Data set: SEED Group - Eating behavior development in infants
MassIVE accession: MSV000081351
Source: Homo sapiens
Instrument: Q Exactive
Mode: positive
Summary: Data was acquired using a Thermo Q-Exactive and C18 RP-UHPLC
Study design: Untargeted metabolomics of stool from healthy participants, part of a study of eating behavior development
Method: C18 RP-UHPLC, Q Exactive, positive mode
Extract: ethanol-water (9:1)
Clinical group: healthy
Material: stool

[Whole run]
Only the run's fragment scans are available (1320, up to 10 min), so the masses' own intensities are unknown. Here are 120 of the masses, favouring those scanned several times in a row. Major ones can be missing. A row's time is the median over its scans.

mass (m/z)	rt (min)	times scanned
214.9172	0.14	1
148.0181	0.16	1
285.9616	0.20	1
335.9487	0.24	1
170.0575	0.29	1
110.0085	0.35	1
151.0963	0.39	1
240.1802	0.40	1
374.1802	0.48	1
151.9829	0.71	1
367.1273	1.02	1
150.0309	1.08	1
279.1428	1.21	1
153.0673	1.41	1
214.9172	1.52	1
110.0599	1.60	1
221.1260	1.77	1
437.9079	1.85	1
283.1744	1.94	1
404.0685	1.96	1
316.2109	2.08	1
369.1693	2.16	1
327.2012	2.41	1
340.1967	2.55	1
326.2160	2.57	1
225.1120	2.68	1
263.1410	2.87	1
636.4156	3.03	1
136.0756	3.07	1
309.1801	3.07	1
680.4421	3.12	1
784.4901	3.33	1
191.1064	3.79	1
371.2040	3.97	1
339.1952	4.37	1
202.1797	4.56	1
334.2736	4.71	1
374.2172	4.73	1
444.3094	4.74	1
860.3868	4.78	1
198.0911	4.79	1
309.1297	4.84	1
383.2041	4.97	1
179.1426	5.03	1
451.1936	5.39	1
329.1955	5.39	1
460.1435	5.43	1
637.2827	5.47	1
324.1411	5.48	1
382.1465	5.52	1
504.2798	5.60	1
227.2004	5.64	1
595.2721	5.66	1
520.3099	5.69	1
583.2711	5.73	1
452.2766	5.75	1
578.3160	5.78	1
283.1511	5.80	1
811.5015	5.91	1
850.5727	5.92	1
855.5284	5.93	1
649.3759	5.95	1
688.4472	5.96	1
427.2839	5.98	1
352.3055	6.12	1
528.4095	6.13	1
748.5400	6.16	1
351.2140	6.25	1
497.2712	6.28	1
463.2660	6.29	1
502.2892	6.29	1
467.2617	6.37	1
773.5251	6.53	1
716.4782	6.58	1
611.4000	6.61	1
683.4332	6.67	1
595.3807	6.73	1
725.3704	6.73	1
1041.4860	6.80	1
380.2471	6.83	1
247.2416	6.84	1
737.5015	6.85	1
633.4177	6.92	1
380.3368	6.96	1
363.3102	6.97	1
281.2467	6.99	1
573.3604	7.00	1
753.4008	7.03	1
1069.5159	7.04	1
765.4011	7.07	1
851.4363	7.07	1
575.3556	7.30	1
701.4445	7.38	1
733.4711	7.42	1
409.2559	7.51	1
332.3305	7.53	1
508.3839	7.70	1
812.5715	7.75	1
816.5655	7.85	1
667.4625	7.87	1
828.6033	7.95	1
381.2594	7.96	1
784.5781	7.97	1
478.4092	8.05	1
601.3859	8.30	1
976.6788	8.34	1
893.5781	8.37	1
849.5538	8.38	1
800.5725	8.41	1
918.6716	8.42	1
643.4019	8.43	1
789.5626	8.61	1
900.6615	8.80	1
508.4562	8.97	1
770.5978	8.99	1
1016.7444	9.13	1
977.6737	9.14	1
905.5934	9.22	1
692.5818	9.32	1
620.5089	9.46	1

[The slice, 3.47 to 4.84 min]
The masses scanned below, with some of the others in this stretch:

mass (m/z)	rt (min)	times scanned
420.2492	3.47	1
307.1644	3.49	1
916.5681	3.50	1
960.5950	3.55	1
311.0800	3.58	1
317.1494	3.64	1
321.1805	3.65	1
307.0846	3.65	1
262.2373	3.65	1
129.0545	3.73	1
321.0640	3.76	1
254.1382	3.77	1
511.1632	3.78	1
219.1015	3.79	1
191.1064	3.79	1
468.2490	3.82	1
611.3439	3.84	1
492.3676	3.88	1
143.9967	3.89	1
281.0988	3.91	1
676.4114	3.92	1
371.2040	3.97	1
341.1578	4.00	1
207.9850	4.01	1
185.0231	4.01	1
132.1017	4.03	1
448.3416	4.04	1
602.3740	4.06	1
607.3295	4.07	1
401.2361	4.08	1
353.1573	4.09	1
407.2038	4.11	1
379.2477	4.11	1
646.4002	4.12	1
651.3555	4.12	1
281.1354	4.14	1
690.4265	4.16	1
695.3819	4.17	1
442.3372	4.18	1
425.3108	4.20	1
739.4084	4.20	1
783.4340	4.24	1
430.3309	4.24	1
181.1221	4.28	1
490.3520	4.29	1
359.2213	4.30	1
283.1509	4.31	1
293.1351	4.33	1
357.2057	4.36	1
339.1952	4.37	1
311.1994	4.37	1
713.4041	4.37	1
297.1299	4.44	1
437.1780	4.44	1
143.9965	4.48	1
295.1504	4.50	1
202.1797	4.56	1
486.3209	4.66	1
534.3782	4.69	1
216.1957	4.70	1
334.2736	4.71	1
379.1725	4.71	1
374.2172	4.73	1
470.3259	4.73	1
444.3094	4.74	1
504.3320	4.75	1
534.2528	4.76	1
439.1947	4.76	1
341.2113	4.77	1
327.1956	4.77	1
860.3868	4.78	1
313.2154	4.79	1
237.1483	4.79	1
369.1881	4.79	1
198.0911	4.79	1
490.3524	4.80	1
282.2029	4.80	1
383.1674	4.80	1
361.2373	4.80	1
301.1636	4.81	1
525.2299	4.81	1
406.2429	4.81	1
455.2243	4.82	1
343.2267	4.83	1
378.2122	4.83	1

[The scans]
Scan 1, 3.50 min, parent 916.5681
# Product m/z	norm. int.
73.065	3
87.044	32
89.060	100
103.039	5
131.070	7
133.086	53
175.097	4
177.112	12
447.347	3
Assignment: Likely OCCOCCOCCOCCOCCOCCOCCOCCOCCOCCOCCOCCOCCOCCOCCOCCOCCOCCOCCOCCO (C40H82O21, [M+NH4]+).
Chance of each structure for C40H82O21 [M+NH4]+: OCCOCCOCCOCCOCCOCCOCCOCCOCCOCCOCCOCCOCCOCCOCCOCCOCCOCCOCCOCCO (0.77); none of these (0.23)
Peak assignments: 87.044: C4H7O2+; 89.060: C4H9O2+; 103.039: C4H7O3+; 131.070: C6H11O3+; 177.112: C8H17O4+

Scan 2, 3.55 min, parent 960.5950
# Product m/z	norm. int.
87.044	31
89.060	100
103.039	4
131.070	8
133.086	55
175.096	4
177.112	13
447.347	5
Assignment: Likely OCCOCCOCCOCCOCCOCCOCCOCCOCCOCCOCCOCCOCCOCCOCCOCCOCCOCCOCCOCCOCCO (C42H86O22, [M+NH4]+). Class: Organooxygen compounds. A better scan would help confirm this.
Chance of each structure for C42H86O22 [M+NH4]+: OCCOCCOCCOCCOCCOCCOCCOCCOCCOCCOCCOCCOCCOCCOCCOCCOCCOCCOCCOCCOCCO (0.72); none of these (0.28)
Peak assignments: 87.044: C4H7O2+; 89.060: C4H9O2+; 103.039: C4H7O3+; 131.070: C6H11O3+; 177.112: C8H17O4+; 447.347: C28H47O4+

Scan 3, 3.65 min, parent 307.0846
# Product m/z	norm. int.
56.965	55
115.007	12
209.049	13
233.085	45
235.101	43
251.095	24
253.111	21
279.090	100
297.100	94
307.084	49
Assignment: Reads as calcium adduct ion (CaC14H19O5+).

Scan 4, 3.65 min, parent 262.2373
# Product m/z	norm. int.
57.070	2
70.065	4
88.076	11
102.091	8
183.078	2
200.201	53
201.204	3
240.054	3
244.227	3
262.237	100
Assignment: Tentatively 2-[2-(2-hydroxyethoxy)ethyl-octylamino]ethanol, CCCCCCCCN(CCO)CCOCCO (C14H31NO3, [M+H]+).
Chance of each structure for C14H31NO3 [M+H]+: 2-[2-(2-hydroxyethoxy)ethyl-octylamino]ethanol, CCCCCCCCN(CCO)CCOCCO (0.70); none of these (0.30)
Peak assignments: 70.065: C4H8N+; 88.076: C4H10NO+ (C10H22O2 lost); 102.091: C5H12NO+ (C9H20O2 lost); 200.201: C12H26NO+ (C2H6O2 lost); 244.227: C14H30NO2+ (H2O lost); 262.237: C14H32NO3+ precursor

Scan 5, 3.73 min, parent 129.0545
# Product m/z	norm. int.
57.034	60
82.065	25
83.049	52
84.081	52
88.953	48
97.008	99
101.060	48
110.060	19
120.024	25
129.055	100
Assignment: Precursor loses CO to 101.060, CH2O2 to 83.049. Low-mass fragments fit 101.060 C5H9O2+, 83.049 C5H7O+, 57.034 C3H5O+.

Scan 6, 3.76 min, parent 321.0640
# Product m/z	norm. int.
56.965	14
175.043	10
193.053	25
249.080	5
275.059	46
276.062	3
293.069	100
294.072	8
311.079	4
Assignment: Reads as calcium adduct ion (CaC14H17O6+).

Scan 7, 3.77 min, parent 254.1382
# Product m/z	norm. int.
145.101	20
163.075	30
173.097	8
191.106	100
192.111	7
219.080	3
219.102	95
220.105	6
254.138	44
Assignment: Ibuprofen carboxy acid, CC(Cc1ccc(C(C)C(=O)O)cc1)C(=O)O; C13H16O4, [M+NH4]+. No standard was run. Class: Phenylpropanoic acids.
Chance of each structure for C13H16O4 [M+NH4]+: Ibuprofen carboxy acid, CC(Cc1ccc(C(C)C(=O)O)cc1)C(=O)O (0.92); none of these (0.08)
Peak assignments: 145.101: C11H13+ (C2H7NO4 lost); 163.075: C10H11O2+ (C3H9NO2 lost); 173.097: C12H13O+; 191.106: C12H15O2+ (CH5NO2 lost); 219.102: C13H15O3+ (H2O + NH3 lost); 254.138: C13H20NO4+ precursor

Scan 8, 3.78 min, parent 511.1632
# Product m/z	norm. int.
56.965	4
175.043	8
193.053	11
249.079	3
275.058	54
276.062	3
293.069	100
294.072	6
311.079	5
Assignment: Ranked ion formulas (unconfirmed): C24H31O10S+ 0.21.

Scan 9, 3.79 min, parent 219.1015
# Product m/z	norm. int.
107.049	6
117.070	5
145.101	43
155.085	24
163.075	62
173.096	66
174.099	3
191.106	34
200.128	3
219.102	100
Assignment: Comes out with scan 7, and the two masses fit one molecule, C13H16O4, as [M+NH4]+ there and [M+H-H2O]+ here. So this ion is probably C13H15O3+.
Peak assignments: 107.049: C7H7O+ (C6H8O2 lost); 117.070: C9H9+ (C4H6O3 lost); 145.101: C11H13+ (C2H2O3 lost); 155.085: C12H11+ (CH2O2 + H2O lost); 163.075: C10H11O2+ (C3H4O lost); 173.096: C12H13O+ (CH2O2 lost); 191.106: C12H15O2+ (CO lost); 219.102: C13H15O3+ precursor

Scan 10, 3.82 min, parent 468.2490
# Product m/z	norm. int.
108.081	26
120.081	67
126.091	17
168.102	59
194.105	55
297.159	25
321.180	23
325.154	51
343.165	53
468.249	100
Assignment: Tentative composition C26H34N3O5+.
Peak assignments: 108.081: C7H10N+; 120.081: C8H10N+; 126.091: C7H12NO+; 168.102: C9H14NO2+; 194.105: C10H14N2O2+•; 297.159: C18H21N2O2+ (C8H13NO3 lost); 321.180: C17H25N2O4+ (C9H9NO lost); 325.154: C19H21N2O3+ (C7H13NO2 lost); 343.165: C19H23N2O4+ (C7H11NO lost); 468.249: C26H34N3O5+ precursor

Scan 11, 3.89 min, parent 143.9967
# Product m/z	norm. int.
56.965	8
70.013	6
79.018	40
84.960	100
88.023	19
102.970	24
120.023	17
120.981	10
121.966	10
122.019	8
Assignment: Likely inorganic or metal-containing ion. A better scan would help confirm this.

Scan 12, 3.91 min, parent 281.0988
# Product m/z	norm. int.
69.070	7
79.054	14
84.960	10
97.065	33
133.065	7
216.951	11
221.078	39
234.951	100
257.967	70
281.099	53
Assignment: Tentative composition C12H18NaO6+. A better scan would help confirm this. Some main peaks are unassigned, so the spectrum may be mixed.

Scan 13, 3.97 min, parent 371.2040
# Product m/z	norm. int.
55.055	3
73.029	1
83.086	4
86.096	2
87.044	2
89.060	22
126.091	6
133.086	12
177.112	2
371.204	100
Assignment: Tentative composition C22H28NO4+. The selected precursor is its M+1 isotope peak.

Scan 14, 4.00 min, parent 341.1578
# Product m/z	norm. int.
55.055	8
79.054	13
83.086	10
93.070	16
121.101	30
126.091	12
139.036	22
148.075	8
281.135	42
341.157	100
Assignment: Ion C15H26NaO7+, likely [M+Na]+ of C15H26O7; structure open.
Peak assignments: 55.055: C4H7+; 79.054: C6H7+; 83.086: C6H11+; 93.070: C7H9+; 121.101: C9H13+; 139.036: C5H8NaO3+; 281.135: C13H22NaO5+ (C2H4O2 lost); 341.157: C15H26NaO7+ precursor

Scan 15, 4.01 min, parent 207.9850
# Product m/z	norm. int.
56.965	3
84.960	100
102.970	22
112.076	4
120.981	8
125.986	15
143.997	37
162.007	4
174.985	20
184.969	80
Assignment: Likely inorganic or metal-containing ion.

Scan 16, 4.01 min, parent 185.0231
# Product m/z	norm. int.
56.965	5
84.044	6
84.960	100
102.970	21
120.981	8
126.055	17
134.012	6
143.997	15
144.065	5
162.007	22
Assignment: Reads as calcium adduct ion (CaC5H9N2O3+).

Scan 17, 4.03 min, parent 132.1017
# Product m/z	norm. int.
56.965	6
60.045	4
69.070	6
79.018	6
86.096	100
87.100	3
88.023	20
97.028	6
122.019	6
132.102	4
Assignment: [M+H]+ of C6H13NO2; a weak lead is Leucine, CC(C)CC(N)C(=O)O or something close to it. Class: Carboxylic acids and derivatives.
Peak assignments: 69.070: C5H9+ (CH5NO2 lost); 86.096: C5H12N+ (CH2O2 lost); 132.102: C6H14NO2+ precursor

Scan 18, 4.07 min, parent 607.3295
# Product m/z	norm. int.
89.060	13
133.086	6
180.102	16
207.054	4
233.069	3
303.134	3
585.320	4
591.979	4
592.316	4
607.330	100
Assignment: Tentative composition C29H51O13+. A better scan would help confirm this.

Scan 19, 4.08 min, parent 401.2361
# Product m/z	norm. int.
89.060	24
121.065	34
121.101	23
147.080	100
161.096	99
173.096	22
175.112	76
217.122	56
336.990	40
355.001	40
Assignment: Low-mass fragments fit 121.101 C9H13+, 121.065 C8H9O+, 89.060 C4H9O2+. Possible markers: 89.060 (polyethylene glycol unit). Ranked ion formulas (unconfirmed): C17H37O10+ 0.35; C21H37O5S+ 0.12.

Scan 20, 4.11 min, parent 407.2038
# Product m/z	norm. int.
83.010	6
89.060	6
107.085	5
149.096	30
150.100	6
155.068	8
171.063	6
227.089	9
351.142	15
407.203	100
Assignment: Ion C20H32NaO7+, likely [M+Na]+ of C20H32O7; structure open.
Peak assignments: 83.010: C2H4NaO2+; 89.060: C4H9O2+; 107.085: C8H11+; 149.096: C10H13O+; 155.068: C6H12NaO3+; 171.063: C6H12NaO4+; 227.089: C9H16NaO5+ (C11H16O2 lost); 351.142: C16H24NaO7+ (C4H8 lost); 407.203: C20H32NaO7+ precursor

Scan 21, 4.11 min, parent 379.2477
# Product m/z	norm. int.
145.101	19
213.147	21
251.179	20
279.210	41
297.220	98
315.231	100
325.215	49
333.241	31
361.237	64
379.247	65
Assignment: Composition C22H35O5+; not identified further.
Peak assignments: 145.101: C11H13+; 251.179: C19H23+; 279.210: C21H27+; 297.220: C21H29O+; 315.231: C21H31O2+ (CH2O2 + H2O lost); 325.215: C22H29O2+ (3 H2O lost); 333.241: C21H33O3+ (CH2O2 lost); 361.237: C22H33O4+ (H2O lost); 379.247: C22H35O5+ precursor

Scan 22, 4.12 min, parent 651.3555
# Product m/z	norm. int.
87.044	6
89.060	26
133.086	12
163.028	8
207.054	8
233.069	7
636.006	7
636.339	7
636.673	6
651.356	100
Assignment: Composition C29H56NaO14+; not identified further. Another ion of the same compound would help confirm this.

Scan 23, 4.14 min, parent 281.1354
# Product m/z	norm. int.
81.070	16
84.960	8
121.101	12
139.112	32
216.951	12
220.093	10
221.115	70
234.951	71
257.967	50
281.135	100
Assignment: Likely metal adduct ion.

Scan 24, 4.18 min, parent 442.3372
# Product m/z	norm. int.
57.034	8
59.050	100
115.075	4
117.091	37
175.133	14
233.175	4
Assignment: Likely PPG (7), CC(O)COC(C)COC(C)COC(C)COC(C)COC(C)COC(C)CO (C21H44O8, [M+NH4]+).
Chance of each structure for C21H44O8 [M+NH4]+: PPG (7), CC(O)COC(C)COC(C)COC(C)COC(C)COC(C)COC(C)CO (0.86); CC(O)COCC(C)OCC(C)OCC(C)OCC(C)OCC(C)OCC(C)O (0.03); none of these (0.11)
Peak assignments: 57.034: C3H5O+; 59.050: C3H7O+; 115.075: C6H11O2+; 117.091: C6H13O2+; 175.133: C9H19O3+; 233.175: C12H25O4+

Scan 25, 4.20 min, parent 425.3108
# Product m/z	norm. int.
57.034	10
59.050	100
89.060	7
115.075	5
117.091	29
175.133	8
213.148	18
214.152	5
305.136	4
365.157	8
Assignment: Comes out with scan 24, and together they fit one molecule, C21H44O8, as [M+NH4]+ there and [M+H]+ here. The ion is then C21H45O8+.
Chance of each structure for C21H44O8 [M+H]+: PPG (7), CC(O)COC(C)COC(C)COC(C)COC(C)COC(C)COC(C)CO (0.25); none of these (0.75)
Peak assignments: 57.034: C3H5O+; 59.050: C3H7O+; 89.060: C4H9O2+; 115.075: C6H11O2+; 117.091: C6H13O2+; 175.133: C9H19O3+; 213.148: C12H21O3+

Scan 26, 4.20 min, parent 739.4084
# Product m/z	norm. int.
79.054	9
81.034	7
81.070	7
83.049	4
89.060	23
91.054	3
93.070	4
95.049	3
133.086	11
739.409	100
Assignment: Ion C33H64NaO16+, likely [M+Na]+ of C33H64O16; structure open. Another ion of the same compound would help confirm this.
Peak assignments: 79.054: C6H7+; 81.034: C5H5O+; 81.070: C6H9+; 83.049: C5H7O+; 89.060: C4H9O2+; 91.054: C7H7+; 93.070: C7H9+; 95.049: C6H7O+; 739.409: C33H64NaO16+ precursor

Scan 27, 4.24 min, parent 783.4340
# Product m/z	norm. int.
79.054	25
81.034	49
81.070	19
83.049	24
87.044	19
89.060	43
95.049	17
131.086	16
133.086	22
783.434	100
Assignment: Ion C35H68NaO17+, likely [M+Na]+ of C35H68O17; structure open. Another ion of the same compound would help confirm this.
Peak assignments: 79.054: C6H7+; 81.034: C5H5O+; 81.070: C6H9+; 83.049: C5H7O+; 87.044: C4H7O2+; 89.060: C4H9O2+; 95.049: C6H7O+; 131.086: C10H11+; 783.434: C35H68NaO17+ precursor

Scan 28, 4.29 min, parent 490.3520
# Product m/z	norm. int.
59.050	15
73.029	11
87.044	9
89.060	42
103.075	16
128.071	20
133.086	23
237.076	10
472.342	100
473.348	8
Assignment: Tentative composition C29H48NO5+.
Peak assignments: 59.050: C3H7O+; 73.029: C3H5O2+; 87.044: C4H7O2+; 103.075: C5H11O2+; 128.071: C6H10NO2+; 237.076: C12H13O5+; 472.342: C29H46NO4+ (H2O lost)

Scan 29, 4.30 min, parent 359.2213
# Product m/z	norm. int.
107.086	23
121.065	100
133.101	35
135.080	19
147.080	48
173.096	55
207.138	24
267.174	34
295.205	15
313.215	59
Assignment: Ion C22H31O4+, likely [M+H]+ of C22H30O4; structure open. Class: Steroids and steroid derivatives.
Peak assignments: 107.086: C8H11+; 121.065: C8H9O+; 135.080: C9H11O+; 147.080: C10H11O+; 173.096: C12H13O+ (C10H18O3 lost); 207.138: C13H19O2+ (C9H12O2 lost); 267.174: C19H23O+ (C3H8O3 lost); 295.205: C21H27O+ (CH2O2 + H2O lost); 313.215: C21H29O2+ (CH2O2 lost)

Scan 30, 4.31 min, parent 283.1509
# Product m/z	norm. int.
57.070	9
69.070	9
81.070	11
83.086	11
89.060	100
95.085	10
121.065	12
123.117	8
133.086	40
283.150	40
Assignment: Tentative composition C13H24NaO5+. A better scan would help confirm this.
Peak assignments: 57.070: C4H9+; 69.070: C5H9+; 81.070: C6H9+; 83.086: C6H11+; 89.060: C4H9O2+ (C9H15NaO3 lost); 95.085: C7H11+ (C6H13NaO5 lost); 121.065: C8H9O+; 123.117: C9H15+ (C4H9NaO5 lost); 283.150: C13H24NaO5+ precursor

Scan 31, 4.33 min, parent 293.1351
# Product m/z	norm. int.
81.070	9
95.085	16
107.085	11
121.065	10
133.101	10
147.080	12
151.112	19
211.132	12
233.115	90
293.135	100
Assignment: Tentative composition C14H22NaO5+.
Peak assignments: 81.070: C6H9+; 95.085: C7H11+ (C7H11NaO5 lost); 107.085: C8H11+ (C6H11NaO5 lost); 121.065: C8H9O+ (C6H13NaO4 lost); 147.080: C10H11O+; 151.112: C10H15O+ (C4H7NaO4 lost); 211.132: C12H19O3+ (C2H3NaO2 lost); 233.115: C12H18NaO3+ (C2H4O2 lost); 293.135: C14H22NaO5+ precursor

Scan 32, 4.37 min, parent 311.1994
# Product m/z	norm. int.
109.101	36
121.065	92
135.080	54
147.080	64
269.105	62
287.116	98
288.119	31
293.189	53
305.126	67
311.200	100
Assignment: Ion C21H27O2+, likely [M+H]+ of C21H26O2; structure open.
Peak assignments: 109.101: C8H13+; 121.065: C8H9O+ (C13H18O lost); 135.080: C9H11O+ (C12H16O lost); 147.080: C10H11O+ (C11H16O lost); 293.189: C21H25O+ (H2O lost); 311.200: C21H27O2+ precursor

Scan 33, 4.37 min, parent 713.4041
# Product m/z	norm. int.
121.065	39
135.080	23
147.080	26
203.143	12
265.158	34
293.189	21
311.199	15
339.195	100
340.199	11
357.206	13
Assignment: Composition C44H57O8+; not identified further.
Peak assignments: 121.065: C8H9O+; 135.080: C9H11O+; 147.080: C10H11O+; 203.143: C14H19O+; 265.158: C19H21O+; 293.189: C21H25O+; 311.199: C21H27O2+; 339.195: C22H27O3+; 357.206: C22H29O4+

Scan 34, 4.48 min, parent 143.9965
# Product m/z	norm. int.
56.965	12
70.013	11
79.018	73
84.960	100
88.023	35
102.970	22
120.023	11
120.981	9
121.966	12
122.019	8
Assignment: Low-mass fragments fit 79.018 C5H3O+.

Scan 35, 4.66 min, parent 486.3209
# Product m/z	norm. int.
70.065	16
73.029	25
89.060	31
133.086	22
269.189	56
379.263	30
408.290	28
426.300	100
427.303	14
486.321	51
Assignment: Ion C29H44NO5+, likely [M+H]+ of C29H43NO5; structure open.
Peak assignments: 70.065: C4H8N+; 73.029: C3H5O2+; 269.189: C19H25O+; 379.263: C26H35O2+ (C3H9NO3 lost); 408.290: C27H38NO2+ (C2H6O3 lost); 426.300: C27H40NO3+ (C2H4O2 lost); 486.321: C29H44NO5+ precursor

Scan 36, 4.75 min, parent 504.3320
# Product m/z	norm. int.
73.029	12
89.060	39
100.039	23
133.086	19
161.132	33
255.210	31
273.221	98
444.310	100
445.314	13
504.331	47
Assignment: Composition C29H46NO6+; not identified further.
Peak assignments: 73.029: C3H5O2+; 100.039: C4H6NO2+; 161.132: C12H17+; 255.210: C19H27+; 273.221: C19H29O+; 444.310: C27H42NO4+ (C2H4O2 lost); 504.331: C29H46NO6+ precursor

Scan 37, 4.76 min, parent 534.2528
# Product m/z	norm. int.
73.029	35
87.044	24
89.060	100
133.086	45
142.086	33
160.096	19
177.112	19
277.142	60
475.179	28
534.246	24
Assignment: Tentative composition C24H40NO12+.
Chance of each structure for C24H39NO12 [M+H]+: C#CCOCCOCCOCCOCCOCCOCCOCCOCCC(=O)ON1C(=O)CCC1=O (0.46); none of these (0.54)
Peak assignments: 73.029: C3H5O2+; 87.044: C4H7O2+; 89.060: C4H9O2+; 142.086: C7H12NO2+; 160.096: C7H14NO3+; 177.112: C8H17O4+; 277.142: C16H21O4+; 475.179: C21H31O12+ (C3H9N lost)

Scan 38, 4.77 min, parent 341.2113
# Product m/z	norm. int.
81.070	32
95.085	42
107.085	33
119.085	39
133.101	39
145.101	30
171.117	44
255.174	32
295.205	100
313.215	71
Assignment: Composition C22H29O3+; not identified further.
Peak assignments: 81.070: C6H9+; 95.085: C7H11+; 107.085: C8H11+; 119.085: C9H11+; 145.101: C11H13+ (C11H16O3 lost); 171.117: C13H15+ (C9H14O3 lost); 255.174: C18H23O+ (C4H6O2 lost); 295.205: C21H27O+ (CH2O2 lost); 313.215: C21H29O2+ (CO lost)

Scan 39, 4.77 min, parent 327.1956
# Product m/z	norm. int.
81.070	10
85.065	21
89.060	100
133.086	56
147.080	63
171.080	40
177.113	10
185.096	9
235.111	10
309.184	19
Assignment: Composition C21H27O3+; not identified further.
Peak assignments: 81.070: C6H9+; 85.065: C5H9O+; 147.080: C10H11O+ (C11H16O2 lost); 171.080: C12H11O+ (C9H16O2 lost); 185.096: C13H13O+ (C8H14O2 lost); 309.184: C21H25O2+ (H2O lost)

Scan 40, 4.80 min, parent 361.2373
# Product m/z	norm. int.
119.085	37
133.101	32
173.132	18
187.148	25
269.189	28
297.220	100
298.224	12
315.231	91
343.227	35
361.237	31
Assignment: Ion C22H33O4+, likely [M+H]+ of C22H32O4; structure open.
Chance of each structure for C22H32O4 [M+H]+: CC(C(=O)O)C1CCC2C3CCC4CC5CCC4(C)C3(O5)C(=O)CC12C (0.19); CC(C(=O)O)C1CCC2C3CCC4CC(=O)CCC4(C)C3C(=O)CC12C (0.06); CC(C(=O)O)C1CCC2C3CCC4CC(O)CCC4(C)C3=CC(=O)C12C (0.05); none of these (0.70)
Peak assignments: 119.085: C9H11+; 173.132: C13H17+ (C9H16O4 lost); 187.148: C14H19+ (C8H14O4 lost); 269.189: C19H25O+ (C3H8O3 lost); 297.220: C21H29O+ (CH2O2 + H2O lost); 315.231: C21H31O2+ (CH2O2 lost); 343.227: C22H31O3+ (H2O lost); 361.237: C22H33O4+ precursor

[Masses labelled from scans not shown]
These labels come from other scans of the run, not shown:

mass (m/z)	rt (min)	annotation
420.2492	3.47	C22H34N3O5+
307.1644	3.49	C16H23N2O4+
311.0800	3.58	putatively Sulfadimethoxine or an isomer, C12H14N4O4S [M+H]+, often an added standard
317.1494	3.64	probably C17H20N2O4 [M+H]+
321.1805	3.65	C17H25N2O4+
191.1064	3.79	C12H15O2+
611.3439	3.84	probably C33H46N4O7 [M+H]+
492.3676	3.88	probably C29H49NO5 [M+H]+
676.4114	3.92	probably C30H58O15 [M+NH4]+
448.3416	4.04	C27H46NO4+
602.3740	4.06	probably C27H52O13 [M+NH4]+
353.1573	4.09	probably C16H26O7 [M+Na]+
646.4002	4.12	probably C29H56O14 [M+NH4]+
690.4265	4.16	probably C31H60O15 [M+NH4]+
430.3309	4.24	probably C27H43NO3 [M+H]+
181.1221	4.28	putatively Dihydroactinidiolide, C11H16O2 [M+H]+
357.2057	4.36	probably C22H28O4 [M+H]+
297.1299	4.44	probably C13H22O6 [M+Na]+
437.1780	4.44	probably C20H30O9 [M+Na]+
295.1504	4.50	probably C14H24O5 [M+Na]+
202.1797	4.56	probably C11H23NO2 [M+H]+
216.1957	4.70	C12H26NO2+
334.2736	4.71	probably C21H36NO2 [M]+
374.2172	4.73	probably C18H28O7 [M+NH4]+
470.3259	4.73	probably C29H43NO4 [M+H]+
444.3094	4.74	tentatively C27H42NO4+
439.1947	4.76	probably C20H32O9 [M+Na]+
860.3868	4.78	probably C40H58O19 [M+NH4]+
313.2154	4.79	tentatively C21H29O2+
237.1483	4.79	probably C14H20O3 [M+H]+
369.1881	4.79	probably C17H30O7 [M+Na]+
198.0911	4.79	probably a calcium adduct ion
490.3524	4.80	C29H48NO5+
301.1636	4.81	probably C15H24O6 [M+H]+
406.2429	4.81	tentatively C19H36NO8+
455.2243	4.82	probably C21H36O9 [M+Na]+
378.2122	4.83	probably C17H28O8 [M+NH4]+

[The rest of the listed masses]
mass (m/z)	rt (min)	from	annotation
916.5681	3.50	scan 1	likely OCCOCCOCCOCCOCCOCCOCCOCCOCCOCCOCCOCCOCCOCCOCCOCCOCCOCCOCCOCCO, C40H82O21 [M+NH4]+, usually a lab contaminant
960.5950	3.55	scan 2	likely OCCOCCOCCOCCOCCOCCOCCOCCOCCOCCOCCOCCOCCOCCOCCOCCOCCOCCOCCOCCOCCO, C42H86O22 [M+NH4]+, usually a lab contaminant
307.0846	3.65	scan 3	probably a calcium adduct ion
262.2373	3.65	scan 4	tentatively 2-[2-(2-hydroxyethoxy)ethyl-octylamino]ethanol, C14H31NO3 [M+H]+, usually a lab contaminant
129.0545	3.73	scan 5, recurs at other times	unassigned (perhaps background, or a peak's tail)
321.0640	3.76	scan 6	probably a calcium adduct ion
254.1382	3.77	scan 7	Ibuprofen carboxy acid, C13H16O4 [M+NH4]+
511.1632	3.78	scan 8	unassigned
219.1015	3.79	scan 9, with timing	probably [M+H-H2O]+ of the molecule that gives 254.1382 (Ibuprofen carboxy acid)
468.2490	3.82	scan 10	tentatively C26H34N3O5+
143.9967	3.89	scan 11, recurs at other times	probably an inorganic or metal-containing ion (perhaps background, or a peak's tail)
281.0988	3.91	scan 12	tentatively C12H18NaO6+ (the spectrum may be mixed)
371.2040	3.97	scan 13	perhaps an isotope peak of C22H28NO4+
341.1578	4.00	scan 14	probably C15H26O7 [M+Na]+
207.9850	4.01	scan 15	probably an inorganic or metal-containing ion
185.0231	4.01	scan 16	probably a calcium adduct ion
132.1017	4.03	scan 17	tentatively Leucine or an isomer, C6H13NO2 [M+H]+
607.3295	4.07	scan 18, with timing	tentatively C29H51O13+, though it may just be [M+Na]+ of the molecule that gives 602.3740 (C27H52O13)
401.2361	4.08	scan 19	unassigned
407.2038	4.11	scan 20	probably C20H32O7 [M+Na]+
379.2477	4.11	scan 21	C22H35O5+
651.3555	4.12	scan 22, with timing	probably [M+Na]+ of the molecule that gives 646.4002 (C29H56O14)
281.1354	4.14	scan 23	probably a metal adduct ion
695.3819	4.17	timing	probably [M+Na]+ of the molecule that gives 690.4265 (C31H60O15)
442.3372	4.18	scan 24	likely PPG (7), C21H44O8 [M+NH4]+, usually a lab contaminant
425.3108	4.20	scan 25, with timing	probably [M+H]+ of the molecule that gives 442.3372 (likely PPG (7)), usually a lab contaminant
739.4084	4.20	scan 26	probably C33H64O16 [M+Na]+, in a PEG-type series, so probably a contaminant
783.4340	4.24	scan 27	probably C35H68O17 [M+Na]+, in a PEG-type series, so probably a contaminant
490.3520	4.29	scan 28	tentatively C29H48NO5+
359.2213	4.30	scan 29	probably C22H30O4 [M+H]+
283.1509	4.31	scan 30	tentatively C13H24NaO5+
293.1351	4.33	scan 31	tentatively C14H22NaO5+
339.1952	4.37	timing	probably [M+H-H2O]+ of the molecule that gives 357.2057 (C22H28O4)
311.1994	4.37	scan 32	probably C21H26O2 [M+H]+
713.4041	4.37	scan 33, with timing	probably [2M+H]+ of the molecule that gives 357.2057 (C22H28O4)
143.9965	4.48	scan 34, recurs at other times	unassigned (perhaps background, or a peak's tail)
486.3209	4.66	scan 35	probably C29H43NO5 [M+H]+
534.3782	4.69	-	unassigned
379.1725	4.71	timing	probably [M+Na]+ of the molecule that gives 374.2172 (C18H28O7)
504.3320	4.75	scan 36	C29H46NO6+
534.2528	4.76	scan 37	tentatively C24H40NO12+
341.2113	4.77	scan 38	C22H29O3+
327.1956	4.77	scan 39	C21H27O3+
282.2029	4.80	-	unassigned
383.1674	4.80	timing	probably [M+Na]+ of the molecule that gives 378.2122 (C17H28O8)
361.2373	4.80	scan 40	probably C22H32O4 [M+H]+
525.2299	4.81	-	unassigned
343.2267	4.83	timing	probably [M+H-H2O]+ of the molecule that gives 361.2373 (C22H32O4)

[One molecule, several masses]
- At 3.77 min, 2 masses probably come from one molecule, Ibuprofen carboxy acid (C13H16O4): 254.1382 [M+NH4]+ and 219.1015 [M+H-H2O]+.
- At 4.12 min, 2 masses probably come from one molecule, C29H56O14: 646.4002 [M+NH4]+ and 651.3555 [M+Na]+.
- At 4.16 min, 2 masses probably come from one molecule, C31H60O15: 690.4265 [M+NH4]+ and 695.3819 [M+Na]+.
- At 4.18 min, 2 masses probably come from one molecule, likely PPG (7) (C21H44O8), usually a lab contaminant: 442.3372 [M+NH4]+ and 425.3108 [M+H]+.
- At 4.36 min, 3 masses probably come from one molecule, C22H28O4: 357.2057 [M+H]+, 339.1952 [M+H-H2O]+ and 713.4041 [2M+H]+.
- At 4.73 min, 2 masses probably come from one molecule, C18H28O7: 374.2172 [M+NH4]+ and 379.1725 [M+Na]+.
- At 4.80 min, 2 masses probably come from one molecule, C22H32O4: 361.2373 [M+H]+ and 343.2267 [M+H-H2O]+.
- At 4.83 min, 2 masses probably come from one molecule, C17H28O8: 378.2122 [M+NH4]+ and 383.1674 [M+Na]+.